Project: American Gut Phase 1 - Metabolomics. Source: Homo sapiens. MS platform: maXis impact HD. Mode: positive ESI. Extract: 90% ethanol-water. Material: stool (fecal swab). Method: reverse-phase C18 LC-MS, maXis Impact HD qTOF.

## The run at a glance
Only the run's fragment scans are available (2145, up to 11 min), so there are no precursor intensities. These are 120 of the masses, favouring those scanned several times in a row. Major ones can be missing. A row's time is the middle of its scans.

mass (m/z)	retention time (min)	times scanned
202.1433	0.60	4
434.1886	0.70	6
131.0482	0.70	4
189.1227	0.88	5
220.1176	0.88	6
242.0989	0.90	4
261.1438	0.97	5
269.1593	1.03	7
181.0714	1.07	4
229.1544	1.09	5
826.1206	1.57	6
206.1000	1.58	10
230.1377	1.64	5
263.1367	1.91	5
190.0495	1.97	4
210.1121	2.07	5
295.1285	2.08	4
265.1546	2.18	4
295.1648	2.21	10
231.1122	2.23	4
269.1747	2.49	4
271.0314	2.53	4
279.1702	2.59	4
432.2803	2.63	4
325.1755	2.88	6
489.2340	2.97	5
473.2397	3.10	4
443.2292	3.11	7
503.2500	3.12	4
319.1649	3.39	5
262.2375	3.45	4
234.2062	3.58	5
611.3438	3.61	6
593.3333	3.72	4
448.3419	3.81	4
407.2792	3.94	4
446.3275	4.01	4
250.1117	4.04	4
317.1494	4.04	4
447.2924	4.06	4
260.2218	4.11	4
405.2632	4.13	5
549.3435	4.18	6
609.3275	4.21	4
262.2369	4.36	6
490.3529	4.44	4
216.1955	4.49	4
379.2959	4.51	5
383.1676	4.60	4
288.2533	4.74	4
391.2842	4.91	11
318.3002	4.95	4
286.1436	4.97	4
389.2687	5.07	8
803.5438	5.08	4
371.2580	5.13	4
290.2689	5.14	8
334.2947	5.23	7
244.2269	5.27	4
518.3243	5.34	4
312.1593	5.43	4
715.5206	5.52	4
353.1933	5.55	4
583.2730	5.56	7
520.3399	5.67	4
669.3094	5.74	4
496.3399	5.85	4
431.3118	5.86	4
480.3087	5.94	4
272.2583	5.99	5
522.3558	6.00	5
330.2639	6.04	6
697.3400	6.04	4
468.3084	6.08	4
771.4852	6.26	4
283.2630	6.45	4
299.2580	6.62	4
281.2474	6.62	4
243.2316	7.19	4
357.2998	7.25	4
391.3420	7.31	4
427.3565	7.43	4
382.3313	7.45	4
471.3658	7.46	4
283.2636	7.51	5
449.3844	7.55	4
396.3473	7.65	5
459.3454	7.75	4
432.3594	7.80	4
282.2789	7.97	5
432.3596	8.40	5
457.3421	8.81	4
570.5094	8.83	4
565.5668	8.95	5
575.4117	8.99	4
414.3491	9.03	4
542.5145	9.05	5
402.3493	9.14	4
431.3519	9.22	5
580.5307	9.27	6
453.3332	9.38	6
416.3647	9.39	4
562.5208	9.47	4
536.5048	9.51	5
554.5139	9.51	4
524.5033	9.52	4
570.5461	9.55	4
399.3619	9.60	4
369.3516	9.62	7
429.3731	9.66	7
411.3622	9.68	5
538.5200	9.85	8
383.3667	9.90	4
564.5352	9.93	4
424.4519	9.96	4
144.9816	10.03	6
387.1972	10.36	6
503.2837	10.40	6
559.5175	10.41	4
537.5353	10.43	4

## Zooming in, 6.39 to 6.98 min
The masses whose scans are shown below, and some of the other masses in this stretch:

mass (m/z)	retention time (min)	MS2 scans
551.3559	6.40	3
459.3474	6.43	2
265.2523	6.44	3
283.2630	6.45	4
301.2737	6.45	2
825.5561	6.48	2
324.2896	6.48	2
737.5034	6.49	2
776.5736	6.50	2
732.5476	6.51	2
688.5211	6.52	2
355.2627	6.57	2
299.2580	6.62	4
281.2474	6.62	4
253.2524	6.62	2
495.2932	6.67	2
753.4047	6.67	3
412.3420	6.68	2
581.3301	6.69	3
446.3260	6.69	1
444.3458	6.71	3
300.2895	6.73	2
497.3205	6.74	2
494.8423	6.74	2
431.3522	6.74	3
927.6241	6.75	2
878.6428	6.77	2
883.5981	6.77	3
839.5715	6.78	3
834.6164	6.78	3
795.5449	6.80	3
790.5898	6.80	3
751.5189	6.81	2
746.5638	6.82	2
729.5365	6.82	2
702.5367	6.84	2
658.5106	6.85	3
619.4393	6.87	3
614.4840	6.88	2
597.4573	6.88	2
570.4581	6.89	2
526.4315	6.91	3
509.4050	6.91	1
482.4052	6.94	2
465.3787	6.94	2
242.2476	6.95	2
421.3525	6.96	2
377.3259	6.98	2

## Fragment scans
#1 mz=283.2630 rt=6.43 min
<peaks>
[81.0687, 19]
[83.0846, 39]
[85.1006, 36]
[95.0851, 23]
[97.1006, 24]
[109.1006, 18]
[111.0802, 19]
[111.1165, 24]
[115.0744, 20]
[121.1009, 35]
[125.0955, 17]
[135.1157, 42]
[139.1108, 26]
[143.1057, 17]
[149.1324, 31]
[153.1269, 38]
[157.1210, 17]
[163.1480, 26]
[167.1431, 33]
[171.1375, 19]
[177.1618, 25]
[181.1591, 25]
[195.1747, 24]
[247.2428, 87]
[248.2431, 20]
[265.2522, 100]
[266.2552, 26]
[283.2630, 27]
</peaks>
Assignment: Ion formula C18H35O2+; adduct and structure open.
Peak assignments:
81.0687 = C6H9+
83.0846 = C6H11+
85.1006 = C6H13+ (loss of C12H22O2)
95.0851 = C7H11+ (loss of C11H24O2)
97.1006 = C7H13+ (loss of C11H22O2)
109.1006 = C8H13+ (loss of C10H22O2)
111.0802 = C7H11O+ (loss of C11H24O)
111.1165 = C8H15+ (loss of C10H20O2)
115.0744 = C6H11O2+ (loss of C12H24)
121.1009 = C9H13+
125.0955 = C8H13O+ (loss of C10H22O)
135.1157 = C10H15+
139.1108 = C9H15O+ (loss of C9H20O)
143.1057 = C8H15O2+ (loss of C10H20)
149.1324 = C11H17+
153.1269 = C10H17O+ (loss of C8H18O)
157.1210 = C9H17O2+ (loss of C9H18)
167.1431 = C11H19O+ (loss of C7H16O)
171.1375 = C10H19O2+ (loss of C8H16)
265.2522 = C18H33O+ (loss of H2O)
283.2630 = precursor

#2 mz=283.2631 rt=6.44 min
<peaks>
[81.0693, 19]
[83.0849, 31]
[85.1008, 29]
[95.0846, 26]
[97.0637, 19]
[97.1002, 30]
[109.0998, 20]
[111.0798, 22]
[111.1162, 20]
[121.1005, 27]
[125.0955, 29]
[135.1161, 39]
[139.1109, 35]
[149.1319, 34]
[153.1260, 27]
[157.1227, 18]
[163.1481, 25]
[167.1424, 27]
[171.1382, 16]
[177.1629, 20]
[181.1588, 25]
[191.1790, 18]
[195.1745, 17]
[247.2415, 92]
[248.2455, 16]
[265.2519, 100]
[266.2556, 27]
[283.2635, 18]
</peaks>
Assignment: Ion formula C18H35O2+; adduct and structure open.
Peak assignments:
81.0693 = C6H9+
83.0849 = C6H11+
85.1008 = C6H13+ (loss of C12H22O2)
95.0846 = C7H11+ (loss of C11H24O2)
97.0637 = C6H9O+ (loss of C12H26O)
97.1002 = C7H13+ (loss of C11H22O2)
109.0998 = C8H13+ (loss of C10H22O2)
111.0798 = C7H11O+ (loss of C11H24O)
111.1162 = C8H15+ (loss of C10H20O2)
121.1005 = C9H13+
125.0955 = C8H13O+ (loss of C10H22O)
135.1161 = C10H15+
139.1109 = C9H15O+ (loss of C9H20O)
149.1319 = C11H17+
153.1260 = C10H17O+ (loss of C8H18O)
157.1227 = C9H17O2+ (loss of C9H18)
167.1424 = C11H19O+ (loss of C7H16O)
171.1382 = C10H19O2+ (loss of C8H16)
181.1588 = C12H21O+ (loss of C6H14O)
195.1745 = C13H23O+ (loss of C5H12O)
247.2415 = C18H31+ (loss of 2 H2O)
265.2519 = C18H33O+ (loss of H2O)
283.2635 = precursor

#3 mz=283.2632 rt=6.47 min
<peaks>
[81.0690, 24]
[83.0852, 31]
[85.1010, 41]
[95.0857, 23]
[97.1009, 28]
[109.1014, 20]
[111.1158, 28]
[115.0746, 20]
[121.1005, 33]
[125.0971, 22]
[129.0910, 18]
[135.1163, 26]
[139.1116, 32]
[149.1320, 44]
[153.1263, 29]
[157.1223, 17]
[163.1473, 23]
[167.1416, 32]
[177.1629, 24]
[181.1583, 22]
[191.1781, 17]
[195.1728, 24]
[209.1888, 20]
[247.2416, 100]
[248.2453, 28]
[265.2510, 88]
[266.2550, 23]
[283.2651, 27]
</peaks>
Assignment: Ion formula C18H35O2+; adduct and structure open.
Peak assignments:
81.0690 = C6H9+
83.0852 = C6H11+
85.1010 = C6H13+ (loss of C12H22O2)
95.0857 = C7H11+ (loss of C11H24O2)
97.1009 = C7H13+ (loss of C11H22O2)
109.1014 = C8H13+ (loss of C10H22O2)
111.1158 = C8H15+ (loss of C10H20O2)
115.0746 = C6H11O2+ (loss of C12H24)
121.1005 = C9H13+
129.0910 = C7H13O2+ (loss of C11H22)
135.1163 = C10H15+
139.1116 = C9H15O+ (loss of C9H20O)
149.1320 = C11H17+
153.1263 = C10H17O+ (loss of C8H18O)
157.1223 = C9H17O2+ (loss of C9H18)
167.1416 = C11H19O+ (loss of C7H16O)
181.1583 = C12H21O+ (loss of C6H14O)
195.1728 = C13H23O+ (loss of C5H12O)
209.1888 = C14H25O+ (loss of C4H10O)
247.2416 = C18H31+ (loss of 2 H2O)
265.2510 = C18H33O+ (loss of H2O)
283.2651 = precursor

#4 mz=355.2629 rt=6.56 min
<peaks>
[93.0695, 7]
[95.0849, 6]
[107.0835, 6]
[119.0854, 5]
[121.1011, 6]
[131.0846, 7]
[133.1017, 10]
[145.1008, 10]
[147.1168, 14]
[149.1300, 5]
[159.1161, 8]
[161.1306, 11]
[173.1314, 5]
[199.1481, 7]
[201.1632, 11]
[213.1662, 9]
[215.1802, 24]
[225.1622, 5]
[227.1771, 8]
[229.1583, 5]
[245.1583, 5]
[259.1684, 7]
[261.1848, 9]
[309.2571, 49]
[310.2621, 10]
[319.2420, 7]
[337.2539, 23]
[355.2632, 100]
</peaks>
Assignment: Ion formula C24H35O2+; adduct and structure open.
Peak assignments:
93.0695 = C7H9+
95.0849 = C7H11+
119.0854 = C9H11+
121.1011 = C9H13+
131.0846 = C10H11+
133.1017 = C10H13+
145.1008 = C11H13+
147.1168 = C11H15+
159.1161 = C12H15+ (loss of C12H20O2)
173.1314 = C13H17+ (loss of C11H18O2)
199.1481 = C15H19+ (loss of C9H16O2)
201.1632 = C15H21+ (loss of C9H14O2)
225.1622 = C17H21+ (loss of C7H14O2)
229.1583 = C16H21O+ (loss of C8H14O)
259.1684 = C17H23O2+ (loss of C7H12)
261.1848 = C17H25O2+ (loss of C7H10)
309.2571 = C23H33+ (loss of CH2O2)
319.2420 = C24H31+ (loss of 2 H2O)
355.2632 = precursor

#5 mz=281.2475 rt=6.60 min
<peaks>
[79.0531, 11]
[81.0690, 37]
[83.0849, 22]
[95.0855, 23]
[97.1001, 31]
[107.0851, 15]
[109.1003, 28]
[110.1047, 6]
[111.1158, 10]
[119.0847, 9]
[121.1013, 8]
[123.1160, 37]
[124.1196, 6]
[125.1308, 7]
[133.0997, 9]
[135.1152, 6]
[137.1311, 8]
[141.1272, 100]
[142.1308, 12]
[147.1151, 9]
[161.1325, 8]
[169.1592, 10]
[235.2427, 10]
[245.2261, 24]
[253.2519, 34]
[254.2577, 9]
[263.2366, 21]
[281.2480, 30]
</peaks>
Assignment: Ion formula C18H33O2+; adduct and structure open.
Peak assignments:
79.0531 = C6H7+
81.0690 = C6H9+
83.0849 = C6H11+ (loss of C12H22O2)
95.0855 = C7H11+ (loss of C11H22O2)
97.1001 = C7H13+ (loss of C11H20O2)
107.0851 = C8H11+ (loss of C10H22O2)
109.1003 = C8H13+ (loss of C10H20O2)
111.1158 = C8H15+ (loss of C10H18O2)
119.0847 = C9H11+
121.1013 = C9H13+ (loss of C9H20O2)
123.1160 = C9H15+ (loss of C9H18O2)
137.1311 = C10H17+ (loss of C8H16O2)
141.1272 = C9H17O+ (loss of C9H16O)
245.2261 = C18H29+ (loss of 2 H2O)
253.2519 = C17H33O+ (loss of CO)
263.2366 = C18H31O+ (loss of H2O)
281.2480 = precursor

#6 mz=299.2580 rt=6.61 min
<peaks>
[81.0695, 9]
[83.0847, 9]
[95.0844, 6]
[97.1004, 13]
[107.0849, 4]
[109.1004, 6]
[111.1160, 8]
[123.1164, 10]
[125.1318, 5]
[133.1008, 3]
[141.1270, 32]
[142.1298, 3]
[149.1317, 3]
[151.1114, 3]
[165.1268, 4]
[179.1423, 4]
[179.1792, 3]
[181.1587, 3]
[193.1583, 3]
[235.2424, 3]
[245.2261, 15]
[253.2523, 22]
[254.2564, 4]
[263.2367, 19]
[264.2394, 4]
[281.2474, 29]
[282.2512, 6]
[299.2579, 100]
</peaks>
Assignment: Ion formula C18H35O3+; adduct and structure open.
Peak assignments:
81.0695 = C6H9+
83.0847 = C6H11+
95.0844 = C7H11+
97.1004 = C7H13+
107.0849 = C8H11+
109.1004 = C8H13+ (loss of C10H22O3)
111.1160 = C8H15+ (loss of C10H20O3)
123.1164 = C9H15+ (loss of C9H20O3)
125.1318 = C9H17+ (loss of C9H18O3)
133.1008 = C10H13+
141.1270 = C9H17O+ (loss of C9H18O2)
149.1317 = C11H17+
151.1114 = C10H15O+
179.1792 = C13H23+ (loss of C5H12O3)
181.1587 = C12H21O+ (loss of C6H14O2)
245.2261 = C18H29+ (loss of 3 H2O)
253.2523 = C17H33O+ (loss of CH2O2)
263.2367 = C18H31O+ (loss of 2 H2O)
281.2474 = C18H33O2+ (loss of H2O)
299.2579 = precursor

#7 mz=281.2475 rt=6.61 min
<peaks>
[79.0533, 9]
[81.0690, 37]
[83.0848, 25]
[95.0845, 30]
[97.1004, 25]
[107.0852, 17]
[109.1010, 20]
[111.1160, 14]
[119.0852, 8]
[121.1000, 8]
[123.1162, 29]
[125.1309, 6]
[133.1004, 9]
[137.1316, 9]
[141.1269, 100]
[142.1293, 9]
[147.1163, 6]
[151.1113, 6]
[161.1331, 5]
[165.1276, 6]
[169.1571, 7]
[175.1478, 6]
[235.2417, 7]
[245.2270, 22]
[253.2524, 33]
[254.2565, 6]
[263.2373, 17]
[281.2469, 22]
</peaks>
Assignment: Ion formula C18H33O2+; adduct and structure open.
Peak assignments:
79.0533 = C6H7+
81.0690 = C6H9+
83.0848 = C6H11+ (loss of C12H22O2)
95.0845 = C7H11+ (loss of C11H22O2)
97.1004 = C7H13+ (loss of C11H20O2)
107.0852 = C8H11+ (loss of C10H22O2)
109.1010 = C8H13+ (loss of C10H20O2)
111.1160 = C8H15+ (loss of C10H18O2)
119.0852 = C9H11+
121.1000 = C9H13+ (loss of C9H20O2)
123.1162 = C9H15+ (loss of C9H18O2)
133.1004 = C10H13+
137.1316 = C10H17+ (loss of C8H16O2)
141.1269 = C9H17O+ (loss of C9H16O)
147.1163 = C11H15+
151.1113 = C10H15O+ (loss of C8H18O)
165.1276 = C11H17O+ (loss of C7H16O)
235.2417 = C17H31+ (loss of CH2O2)
253.2524 = C17H33O+ (loss of CO)
281.2469 = precursor

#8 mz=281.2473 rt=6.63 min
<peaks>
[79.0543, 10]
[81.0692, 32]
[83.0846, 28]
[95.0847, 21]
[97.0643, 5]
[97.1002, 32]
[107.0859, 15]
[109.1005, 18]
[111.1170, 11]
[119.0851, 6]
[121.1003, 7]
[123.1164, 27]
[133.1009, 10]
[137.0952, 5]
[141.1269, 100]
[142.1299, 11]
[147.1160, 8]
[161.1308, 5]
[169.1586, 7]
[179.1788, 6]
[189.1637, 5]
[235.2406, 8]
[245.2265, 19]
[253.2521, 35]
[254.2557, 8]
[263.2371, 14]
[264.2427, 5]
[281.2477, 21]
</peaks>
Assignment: Ion formula C18H33O2+; adduct and structure open.
Peak assignments:
79.0543 = C6H7+
81.0692 = C6H9+
83.0846 = C6H11+ (loss of C12H22O2)
95.0847 = C7H11+ (loss of C11H22O2)
97.0643 = C6H9O+ (loss of C12H24O)
97.1002 = C7H13+ (loss of C11H20O2)
107.0859 = C8H11+ (loss of C10H22O2)
109.1005 = C8H13+ (loss of C10H20O2)
111.1170 = C8H15+ (loss of C10H18O2)
119.0851 = C9H11+
121.1003 = C9H13+ (loss of C9H20O2)
123.1164 = C9H15+ (loss of C9H18O2)
133.1009 = C10H13+
137.0952 = C9H13O+ (loss of C9H20O)
141.1269 = C9H17O+ (loss of C9H16O)
147.1160 = C11H15+
169.1586 = C11H21O+ (loss of C7H12O)
179.1788 = C13H23+ (loss of C5H10O2)
235.2406 = C17H31+ (loss of CH2O2)
245.2265 = C18H29+ (loss of 2 H2O)
253.2521 = C17H33O+ (loss of CO)
263.2371 = C18H31O+ (loss of H2O)
281.2477 = precursor

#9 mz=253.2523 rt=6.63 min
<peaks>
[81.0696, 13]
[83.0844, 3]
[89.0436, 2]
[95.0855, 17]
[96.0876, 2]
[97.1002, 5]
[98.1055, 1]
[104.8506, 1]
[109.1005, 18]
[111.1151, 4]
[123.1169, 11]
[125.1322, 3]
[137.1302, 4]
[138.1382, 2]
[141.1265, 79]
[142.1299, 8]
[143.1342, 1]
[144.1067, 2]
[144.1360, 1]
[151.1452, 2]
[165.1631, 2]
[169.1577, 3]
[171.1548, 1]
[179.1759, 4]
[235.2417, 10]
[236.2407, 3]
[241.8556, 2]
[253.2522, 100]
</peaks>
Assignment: Ion formula C17H33O+; adduct and structure open.
Peak assignments:
81.0696 = C6H9+ (loss of C11H24O)
95.0855 = C7H11+ (loss of C10H22O)
97.1002 = C7H13+ (loss of C10H20O)
109.1005 = C8H13+ (loss of C9H20O)
123.1169 = C9H15+ (loss of C8H18O)
141.1265 = C9H17O+ (loss of C8H16)
235.2417 = C17H31+ (loss of H2O)
253.2522 = precursor

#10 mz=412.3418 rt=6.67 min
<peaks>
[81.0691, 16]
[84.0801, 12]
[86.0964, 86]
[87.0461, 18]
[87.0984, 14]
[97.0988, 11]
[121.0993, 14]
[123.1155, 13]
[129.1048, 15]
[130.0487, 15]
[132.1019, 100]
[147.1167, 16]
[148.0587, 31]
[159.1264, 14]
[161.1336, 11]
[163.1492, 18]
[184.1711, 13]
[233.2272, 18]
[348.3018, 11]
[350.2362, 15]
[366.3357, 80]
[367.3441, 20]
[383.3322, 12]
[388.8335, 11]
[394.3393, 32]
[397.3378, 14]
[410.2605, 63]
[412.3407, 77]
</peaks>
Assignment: Ion formula C24H46NO4+; adduct and structure open. Class: Carboxylic acids and derivatives.
Peak assignments:
81.0691 = C6H9+
84.0801 = C5H10N+
86.0964 = C5H12N+
123.1155 = C9H15+
130.0487 = C5H8NO3+
132.1019 = C6H14NO2+
147.1167 = C11H15+
348.3018 = C23H40O2+•
366.3357 = C23H44NO2+ (loss of CH2O2)
412.3407 = precursor

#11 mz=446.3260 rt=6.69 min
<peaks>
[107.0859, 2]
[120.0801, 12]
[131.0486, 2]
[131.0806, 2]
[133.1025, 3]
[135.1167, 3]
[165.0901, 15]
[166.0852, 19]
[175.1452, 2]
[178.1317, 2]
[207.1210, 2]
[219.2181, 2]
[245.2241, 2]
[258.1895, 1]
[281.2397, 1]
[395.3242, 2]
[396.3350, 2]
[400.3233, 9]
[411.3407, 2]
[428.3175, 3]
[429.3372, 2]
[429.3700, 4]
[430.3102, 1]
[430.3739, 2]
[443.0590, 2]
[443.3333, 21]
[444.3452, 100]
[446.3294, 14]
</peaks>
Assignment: Ion formula C27H44NO4+; adduct and structure open. Some main peaks are unassigned, so the spectrum may be mixed.

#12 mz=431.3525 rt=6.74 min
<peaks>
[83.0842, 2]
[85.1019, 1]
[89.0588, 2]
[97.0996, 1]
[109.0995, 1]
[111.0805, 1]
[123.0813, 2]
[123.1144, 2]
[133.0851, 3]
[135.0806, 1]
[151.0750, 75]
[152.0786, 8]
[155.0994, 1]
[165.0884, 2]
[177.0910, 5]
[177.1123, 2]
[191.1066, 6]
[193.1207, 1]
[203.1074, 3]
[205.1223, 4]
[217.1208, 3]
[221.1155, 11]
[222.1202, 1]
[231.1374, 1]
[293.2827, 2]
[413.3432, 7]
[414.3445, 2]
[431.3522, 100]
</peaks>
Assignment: Ion formula C28H47O3+; adduct and structure open.
Peak assignments:
151.0750 = C9H11O2+
177.0910 = C11H13O2+
191.1066 = C12H15O2+
205.1223 = C13H17O2+
217.1208 = C14H17O2+
221.1155 = C13H17O3+
431.3522 = precursor

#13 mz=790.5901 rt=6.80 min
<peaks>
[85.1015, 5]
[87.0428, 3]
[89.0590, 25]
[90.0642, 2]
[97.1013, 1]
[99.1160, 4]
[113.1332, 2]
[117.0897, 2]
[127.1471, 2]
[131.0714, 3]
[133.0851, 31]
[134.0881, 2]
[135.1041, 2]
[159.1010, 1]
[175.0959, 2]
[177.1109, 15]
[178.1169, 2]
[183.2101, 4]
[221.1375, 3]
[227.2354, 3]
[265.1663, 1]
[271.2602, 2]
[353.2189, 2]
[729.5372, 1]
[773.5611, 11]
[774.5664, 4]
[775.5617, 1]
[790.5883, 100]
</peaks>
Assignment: Likely formula C39H80O14 ([M+NH4]+, ion C39H84NO14+).
Peak assignments:
85.1015 = C6H13+
87.0428 = C4H7O2+
89.0590 = C4H9O2+
99.1160 = C7H15+
117.0897 = C6H13O2+
127.1471 = C9H19+
133.0851 = C6H13O3+
175.0959 = C8H15O4+
177.1109 = C8H17O4+
183.2101 = C13H27+
221.1375 = C10H21O5+
227.2354 = C15H31O+
773.5611 = C39H81O14+ (loss of NH3)
790.5883 = precursor
Structure candidates for C39H80O14 [M+NH4]+, most likely first:
37% CCCCCCCCCCCCCOCCOCCOCCOCCOCCOCCOCCOCCOCCOCCOCCOCCOCCO
6% CC(C)CCCCCCCCCCOCCOCCOCCOCCOCCOCCOCCOCCOCCOCCOCCOCCOCCO
57% none of these

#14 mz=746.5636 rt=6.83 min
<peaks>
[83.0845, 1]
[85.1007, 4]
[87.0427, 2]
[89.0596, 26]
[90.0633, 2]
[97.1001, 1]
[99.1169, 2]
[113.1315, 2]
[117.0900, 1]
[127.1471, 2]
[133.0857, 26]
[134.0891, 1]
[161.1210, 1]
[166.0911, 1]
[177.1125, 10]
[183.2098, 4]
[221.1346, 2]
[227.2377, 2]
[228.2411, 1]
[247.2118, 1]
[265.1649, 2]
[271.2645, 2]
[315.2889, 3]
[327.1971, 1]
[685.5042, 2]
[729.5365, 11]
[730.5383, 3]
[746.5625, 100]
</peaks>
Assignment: Likely formula C37H76O13 ([M+NH4]+, ion C37H80NO13+).
Peak assignments:
83.0845 = C6H11+
85.1007 = C6H13+
89.0596 = C4H9O2+
97.1001 = C7H13+
99.1169 = C7H15+
113.1315 = C8H17+
117.0900 = C6H13O2+
127.1471 = C9H19+
133.0857 = C6H13O3+
177.1125 = C8H17O4+
183.2098 = C13H27+
315.2889 = C19H39O3+
729.5365 = C37H77O13+ (loss of NH3)
746.5625 = precursor
Structure candidates for C37H76O13 [M+NH4]+, most likely first:
34% CCCCCCCCCCCCCOCCOCCOCCOCCOCCOCCOCCOCCOCCOCCOCCOCCO
6% CC(C)CCCCCCCCCCOCCOCCOCCOCCOCCOCCOCCOCCOCCOCCOCCOCCO
60% none of these

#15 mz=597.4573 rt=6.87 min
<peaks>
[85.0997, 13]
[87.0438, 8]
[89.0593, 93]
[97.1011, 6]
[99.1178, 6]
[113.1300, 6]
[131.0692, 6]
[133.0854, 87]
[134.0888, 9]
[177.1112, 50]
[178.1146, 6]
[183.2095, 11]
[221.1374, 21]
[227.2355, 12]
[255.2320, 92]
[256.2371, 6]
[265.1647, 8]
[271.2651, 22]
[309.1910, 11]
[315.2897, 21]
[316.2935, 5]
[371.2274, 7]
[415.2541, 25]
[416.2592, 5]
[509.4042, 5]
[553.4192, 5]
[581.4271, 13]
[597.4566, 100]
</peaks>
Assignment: Likely formula C31H64O10 ([M+H]+, ion C31H65O10+).
Peak assignments:
87.0438 = C4H7O2+
89.0593 = C4H9O2+
97.1011 = C7H13+
131.0692 = C6H11O3+
133.0854 = C6H13O3+
177.1112 = C8H17O4+
183.2095 = C13H27+
221.1374 = C10H21O5+
227.2355 = C15H31O+
255.2320 = C16H31O2+
265.1647 = C12H25O6+
309.1910 = C14H29O7+
315.2897 = C19H39O3+
371.2274 = C16H35O9+
415.2541 = C18H39O10+ (loss of C13H26)
509.4042 = C27H57O8+ (loss of C4H8O2)
597.4566 = precursor
Structure candidates for C31H64O10 [M+H]+, most likely first:
32% CCCCCCCCCCCCCOCCOCCOCCOCCOCCOCCOCCOCCOCCO
5% CC(C)CCCCCCCCCCOCCOCCOCCOCCOCCOCCOCCOCCOCCO
4% CCCCCCCCCCC(C)COCCOCCOCCOCCOCCOCCOCCOCCOCCO
59% none of these

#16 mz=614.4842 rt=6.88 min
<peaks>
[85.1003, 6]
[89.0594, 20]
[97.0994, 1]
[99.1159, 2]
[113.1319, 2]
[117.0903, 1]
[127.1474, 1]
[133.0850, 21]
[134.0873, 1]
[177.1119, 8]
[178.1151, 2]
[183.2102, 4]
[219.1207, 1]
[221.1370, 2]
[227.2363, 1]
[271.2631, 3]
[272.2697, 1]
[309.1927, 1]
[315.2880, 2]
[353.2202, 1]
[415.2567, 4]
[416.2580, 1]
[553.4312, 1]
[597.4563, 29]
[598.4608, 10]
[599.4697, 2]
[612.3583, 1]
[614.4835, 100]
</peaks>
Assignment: Elutes with scan 15, and the two masses fit one molecule, C31H64O10, as [M+H]+ there and [M+NH4]+ here. [M+NH4]+ of C31H64O10; a weak lead is CCCCCCCCCCCCCOCCOCCOCCOCCOCCOCCOCCOCCOCCO or something close to it.
Peak assignments:
85.1003 = C6H13+
89.0594 = C4H9O2+
99.1159 = C7H15+
113.1319 = C8H17+
117.0903 = C6H13O2+
133.0850 = C6H13O3+
177.1119 = C8H17O4+
183.2102 = C13H27+
221.1370 = C10H21O5+
271.2631 = C17H35O2+
315.2880 = C19H39O3+
553.4312 = C29H61O9+ (loss of C2H7NO)
597.4563 = C31H65O10+ (loss of NH3)
614.4835 = precursor
Structure candidates for C31H64O10 [M+NH4]+, most likely first:
37% CCCCCCCCCCCCCOCCOCCOCCOCCOCCOCCOCCOCCOCCO
6% CC(C)CCCCCCCCCCOCCOCCOCCOCCOCCOCCOCCOCCOCCO
4% CCCCCCCCCCC(C)COCCOCCOCCOCCOCCOCCOCCOCCOCCO
53% none of these

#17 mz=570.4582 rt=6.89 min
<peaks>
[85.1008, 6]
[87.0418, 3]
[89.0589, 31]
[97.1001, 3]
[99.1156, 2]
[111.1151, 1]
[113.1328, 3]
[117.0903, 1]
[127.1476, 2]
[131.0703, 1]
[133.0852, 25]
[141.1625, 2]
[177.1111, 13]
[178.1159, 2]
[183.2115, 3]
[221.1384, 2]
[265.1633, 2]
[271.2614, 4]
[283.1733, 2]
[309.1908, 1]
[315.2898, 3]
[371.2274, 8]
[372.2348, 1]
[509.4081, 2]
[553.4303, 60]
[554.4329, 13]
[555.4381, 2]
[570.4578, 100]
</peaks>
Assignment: Likely formula C29H60O9 ([M+NH4]+, ion C29H64NO9+). Class: Organooxygen compounds.
Peak assignments:
85.1008 = C6H13+
89.0589 = C4H9O2+
97.1001 = C7H13+
113.1328 = C8H17+
133.0852 = C6H13O3+
177.1111 = C8H17O4+
271.2614 = C17H35O2+
371.2274 = C16H35O9+ (loss of C13H29N)
553.4303 = C29H61O9+ (loss of NH3)
570.4578 = precursor
Structure candidates for C29H60O9 [M+NH4]+, most likely first:
33% CCCCCCCCCCCCCOCCOCCOCCOCCOCCOCCOCCOCCO
7% CC(C)CCCCCCCCCCOCCOCCOCCOCCOCCOCCOCCOCCO
60% none of these

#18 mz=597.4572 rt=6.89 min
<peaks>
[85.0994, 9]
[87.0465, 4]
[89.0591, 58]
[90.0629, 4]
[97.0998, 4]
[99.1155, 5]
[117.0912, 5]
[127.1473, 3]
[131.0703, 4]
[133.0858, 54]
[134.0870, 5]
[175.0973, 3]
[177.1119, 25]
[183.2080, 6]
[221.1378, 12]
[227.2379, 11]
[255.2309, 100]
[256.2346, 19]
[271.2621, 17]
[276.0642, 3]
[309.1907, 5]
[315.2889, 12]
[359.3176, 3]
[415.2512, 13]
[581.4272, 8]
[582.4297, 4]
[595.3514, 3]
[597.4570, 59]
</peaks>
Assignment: Comes out with scan 16, and the two masses fit one molecule, C31H64O10, as [M+NH4]+ there and [M+H]+ here. The ion is then C31H65O10+.
Peak assignments:
89.0591 = C4H9O2+
99.1155 = C7H15+
117.0912 = C6H13O2+
133.0858 = C6H13O3+
177.1119 = C8H17O4+
221.1378 = C10H21O5+
255.2309 = C16H31O2+
271.2621 = C17H35O2+
309.1907 = C14H29O7+
315.2889 = C19H39O3+
415.2512 = C18H39O10+ (loss of C13H26)
597.4570 = precursor
Structure candidates for C31H64O10 [M+H]+, most likely first:
32% CCCCCCCCCCCCCOCCOCCOCCOCCOCCOCCOCCOCCOCCO
5% CC(C)CCCCCCCCCCOCCOCCOCCOCCOCCOCCOCCOCCOCCO
4% CCCCCCCCCCC(C)COCCOCCOCCOCCOCCOCCOCCOCCOCCO
59% none of these

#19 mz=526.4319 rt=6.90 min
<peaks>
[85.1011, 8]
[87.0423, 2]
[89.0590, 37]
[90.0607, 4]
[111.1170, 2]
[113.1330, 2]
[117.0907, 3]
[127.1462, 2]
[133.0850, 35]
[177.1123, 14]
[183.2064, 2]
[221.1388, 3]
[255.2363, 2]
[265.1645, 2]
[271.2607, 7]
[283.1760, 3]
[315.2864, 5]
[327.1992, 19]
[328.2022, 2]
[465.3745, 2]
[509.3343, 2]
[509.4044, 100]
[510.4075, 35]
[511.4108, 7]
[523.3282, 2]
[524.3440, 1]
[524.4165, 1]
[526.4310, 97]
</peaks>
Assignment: Likely formula C27H56O8 ([M+NH4]+, ion C27H60NO8+).
Peak assignments:
85.1011 = C6H13+
327.1992 = C14H31O8+ (loss of C13H29N)
509.4044 = C27H57O8+ (loss of NH3)
526.4310 = precursor
Structure candidates for C27H56O8 [M+NH4]+, most likely first:
23% CCCCCCCCCCCCCOCCOCCOCCOCCOCCOCCOCCO
16% CC(C)CCCCCCCCCCOCCOCCOCCOCCOCCOCCOCCO
61% none of these

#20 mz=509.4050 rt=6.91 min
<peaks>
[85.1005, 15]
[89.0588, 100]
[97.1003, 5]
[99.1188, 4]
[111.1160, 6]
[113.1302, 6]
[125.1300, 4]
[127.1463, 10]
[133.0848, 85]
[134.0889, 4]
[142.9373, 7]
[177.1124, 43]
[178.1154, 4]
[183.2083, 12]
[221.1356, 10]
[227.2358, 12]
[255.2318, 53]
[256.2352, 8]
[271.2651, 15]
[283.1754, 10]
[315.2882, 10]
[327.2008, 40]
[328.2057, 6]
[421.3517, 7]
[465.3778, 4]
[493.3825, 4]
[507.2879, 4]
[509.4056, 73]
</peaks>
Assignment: Elutes with scan 19, and the two masses fit one molecule, C27H56O8, as [M+NH4]+ there and [M+H]+ here. So this ion is probably C27H57O8+.
Peak assignments:
85.1005 = C6H13+
97.1003 = C7H13+
111.1160 = C8H15+
227.2358 = C15H31O+
255.2318 = C16H31O2+
283.1754 = C12H27O7+
315.2882 = C19H39O3+ (loss of C8H18O5)
327.2008 = C14H31O8+ (loss of C13H26)
421.3517 = C23H49O6+ (loss of C4H8O2)
465.3778 = C25H53O7+ (loss of C2H4O)
509.4056 = precursor
Structure candidates for C27H56O8 [M+H]+, most likely first:
20% CCCCCCCCCCCCCOCCOCCOCCOCCOCCOCCOCCO
5% CC(C)CCCCCCCCCCOCCOCCOCCOCCOCCOCCOCCO
75% none of these

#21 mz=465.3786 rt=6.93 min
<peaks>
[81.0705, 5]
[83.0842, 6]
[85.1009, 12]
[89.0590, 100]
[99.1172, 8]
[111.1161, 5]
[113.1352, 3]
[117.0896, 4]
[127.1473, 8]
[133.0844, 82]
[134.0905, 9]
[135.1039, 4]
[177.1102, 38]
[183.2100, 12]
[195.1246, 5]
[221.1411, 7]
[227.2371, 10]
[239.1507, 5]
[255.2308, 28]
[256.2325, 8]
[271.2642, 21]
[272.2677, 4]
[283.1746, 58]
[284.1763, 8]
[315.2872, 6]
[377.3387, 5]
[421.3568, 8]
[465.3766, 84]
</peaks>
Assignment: Likely formula C25H52O7 ([M+H]+, ion C25H53O7+).
Peak assignments:
81.0705 = C6H9+
85.1009 = C6H13+
99.1172 = C7H15+
111.1161 = C8H15+
127.1473 = C9H19+
183.2100 = C13H27+
227.2371 = C15H31O+
255.2308 = C16H31O2+
283.1746 = C12H27O7+ (loss of C13H26)
315.2872 = C19H39O3+ (loss of C6H14O4)
465.3766 = precursor
Structure candidates for C25H52O7 [M+H]+, most likely first:
34% CCCCCCCCCCCCCOCCOCCOCCOCCOCCOCCO
13% CC(C)CCCCCCCCCCOCCOCCOCCOCCOCCOCCO
53% none of these

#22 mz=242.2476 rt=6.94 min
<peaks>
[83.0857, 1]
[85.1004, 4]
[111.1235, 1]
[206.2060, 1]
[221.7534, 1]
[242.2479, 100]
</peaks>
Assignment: Ion formula C15H32NO+; adduct and structure open.
Peak assignments:
83.0857 = C6H11+ (loss of C9H21NO)
85.1004 = C6H13+ (loss of C9H19NO)
242.2479 = precursor

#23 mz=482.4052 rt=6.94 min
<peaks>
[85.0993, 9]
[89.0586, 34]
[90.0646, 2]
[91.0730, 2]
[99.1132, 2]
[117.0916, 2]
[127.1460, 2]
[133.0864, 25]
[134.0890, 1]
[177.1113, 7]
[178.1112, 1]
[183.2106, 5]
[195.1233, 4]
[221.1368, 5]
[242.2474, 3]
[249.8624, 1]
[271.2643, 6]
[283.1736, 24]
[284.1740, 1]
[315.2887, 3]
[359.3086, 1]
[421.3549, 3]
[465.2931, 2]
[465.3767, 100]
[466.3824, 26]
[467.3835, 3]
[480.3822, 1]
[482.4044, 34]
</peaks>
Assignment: Elutes with scan 21, and the two masses fit one molecule, C25H52O7, as [M+H]+ there and [M+NH4]+ here. That would make the ion C25H56NO7+.
Peak assignments:
183.2106 = C13H27+
283.1736 = C12H27O7+ (loss of C13H29N)
465.3767 = C25H53O7+ (loss of NH3)
482.4044 = precursor

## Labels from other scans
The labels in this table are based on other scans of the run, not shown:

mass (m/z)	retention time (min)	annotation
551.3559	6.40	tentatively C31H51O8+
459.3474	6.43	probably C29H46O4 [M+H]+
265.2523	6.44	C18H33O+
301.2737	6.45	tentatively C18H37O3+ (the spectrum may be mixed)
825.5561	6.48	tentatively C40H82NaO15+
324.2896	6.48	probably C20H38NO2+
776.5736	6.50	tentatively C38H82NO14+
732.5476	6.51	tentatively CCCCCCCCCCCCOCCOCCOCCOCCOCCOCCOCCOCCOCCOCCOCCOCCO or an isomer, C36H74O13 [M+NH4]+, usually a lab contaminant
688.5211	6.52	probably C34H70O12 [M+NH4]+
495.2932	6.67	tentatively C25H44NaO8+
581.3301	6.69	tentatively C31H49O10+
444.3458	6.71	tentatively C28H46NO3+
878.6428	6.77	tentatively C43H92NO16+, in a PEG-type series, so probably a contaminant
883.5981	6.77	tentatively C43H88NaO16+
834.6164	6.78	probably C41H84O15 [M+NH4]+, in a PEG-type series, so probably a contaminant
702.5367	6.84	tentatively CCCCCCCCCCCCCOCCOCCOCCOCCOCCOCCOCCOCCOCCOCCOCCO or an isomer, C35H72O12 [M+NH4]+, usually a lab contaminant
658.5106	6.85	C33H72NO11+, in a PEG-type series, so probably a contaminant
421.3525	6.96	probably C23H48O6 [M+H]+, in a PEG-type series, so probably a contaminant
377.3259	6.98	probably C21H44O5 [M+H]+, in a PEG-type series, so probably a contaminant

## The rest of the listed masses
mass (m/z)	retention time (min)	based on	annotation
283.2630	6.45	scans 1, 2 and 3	C18H35O2+
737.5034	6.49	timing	probably [M+Na]+ of the molecule that gives 732.5476 (C36H74O13), usually a lab contaminant
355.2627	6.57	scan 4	C24H35O2+
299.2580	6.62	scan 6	C18H35O3+
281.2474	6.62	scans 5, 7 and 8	C18H33O2+
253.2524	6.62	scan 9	C17H33O+
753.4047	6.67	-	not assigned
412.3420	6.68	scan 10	C24H46NO4+
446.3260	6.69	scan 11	probably C27H44NO4+ (the spectrum may be mixed)
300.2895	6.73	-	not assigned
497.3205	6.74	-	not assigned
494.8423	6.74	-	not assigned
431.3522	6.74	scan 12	C28H47O3+
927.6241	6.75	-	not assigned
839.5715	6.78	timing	probably [M+Na]+ of the molecule that gives 834.6164 (C41H84O15), in a PEG-type series, so probably a contaminant
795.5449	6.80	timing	probably [M+Na]+ of the molecule that gives 790.5898 (C39H80O14), in a PEG-type series, so probably a contaminant
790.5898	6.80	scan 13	probably C39H80O14 [M+NH4]+, in a PEG-type series, so probably a contaminant
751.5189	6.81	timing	probably [M+Na]+ of the molecule that gives 746.5638 (C37H76O13), in a PEG-type series, so probably a contaminant
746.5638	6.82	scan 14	probably C37H76O13 [M+NH4]+, in a PEG-type series, so probably a contaminant
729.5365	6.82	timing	probably [M+H]+ of the molecule that gives 746.5638 (C37H76O13), in a PEG-type series, so probably a contaminant
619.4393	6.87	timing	probably [M+Na]+ of the molecule that gives 614.4840 (tentatively CCCCCCCCCCCCCOCCOCCOCCOCCOCCOCCOCCOCCOCCO or an isomer), usually a lab contaminant
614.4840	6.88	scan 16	tentatively CCCCCCCCCCCCCOCCOCCOCCOCCOCCOCCOCCOCCOCCO or an isomer, C31H64O10 [M+NH4]+, usually a lab contaminant
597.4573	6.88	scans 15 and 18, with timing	probably [M+H]+ of the molecule that gives 614.4840 (tentatively CCCCCCCCCCCCCOCCOCCOCCOCCOCCOCCOCCOCCOCCO or an isomer), usually a lab contaminant
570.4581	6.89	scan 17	probably C29H60O9 [M+NH4]+, in a PEG-type series, so probably a contaminant
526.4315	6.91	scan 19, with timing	probably [M+NH4]+ of the molecule that gives 509.4050 (C27H56O8), in a PEG-type series, so probably a contaminant
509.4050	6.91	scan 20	probably C27H56O8 [M+H]+, in a PEG-type series, so probably a contaminant
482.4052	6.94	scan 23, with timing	probably [M+NH4]+ of the molecule that gives 465.3787 (C25H52O7), in a PEG-type series, so probably a contaminant
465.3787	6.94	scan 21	probably C25H52O7 [M+H]+, in a PEG-type series, so probably a contaminant
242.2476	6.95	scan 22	C15H32NO+

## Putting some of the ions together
- At 6.51 min, 2 masses probably come from one molecule, tentatively CCCCCCCCCCCCOCCOCCOCCOCCOCCOCCOCCOCCOCCOCCOCCOCCO or an isomer (C36H74O13), usually a lab contaminant: 732.5476 [M+NH4]+ and 737.5034 [M+Na]+.
- At 6.78 min, 2 masses probably come from one molecule, C41H84O15, in a PEG-type series, so probably a contaminant: 834.6164 [M+NH4]+ and 839.5715 [M+Na]+.
- At 6.80 min, 2 masses probably come from one molecule, C39H80O14, in a PEG-type series, so probably a contaminant: 790.5898 [M+NH4]+ and 795.5449 [M+Na]+.
- At 6.82 min, 3 masses probably come from one molecule, C37H76O13, in a PEG-type series, so probably a contaminant: 746.5638 [M+NH4]+, 729.5365 [M+H]+ and 751.5189 [M+Na]+.
- At 6.88 min, 3 masses probably come from one molecule, tentatively CCCCCCCCCCCCCOCCOCCOCCOCCOCCOCCOCCOCCOCCO or an isomer (C31H64O10), usually a lab contaminant: 614.4840 [M+NH4]+, 597.4573 [M+H]+ and 619.4393 [M+Na]+.
- At 6.91 min, 2 masses probably come from one molecule, C27H56O8, in a PEG-type series, so probably a contaminant: 509.4050 [M+H]+ and 526.4315 [M+NH4]+.
- At 6.94 min, 2 masses probably come from one molecule, C25H52O7, in a PEG-type series, so probably a contaminant: 465.3787 [M+H]+ and 482.4052 [M+NH4]+.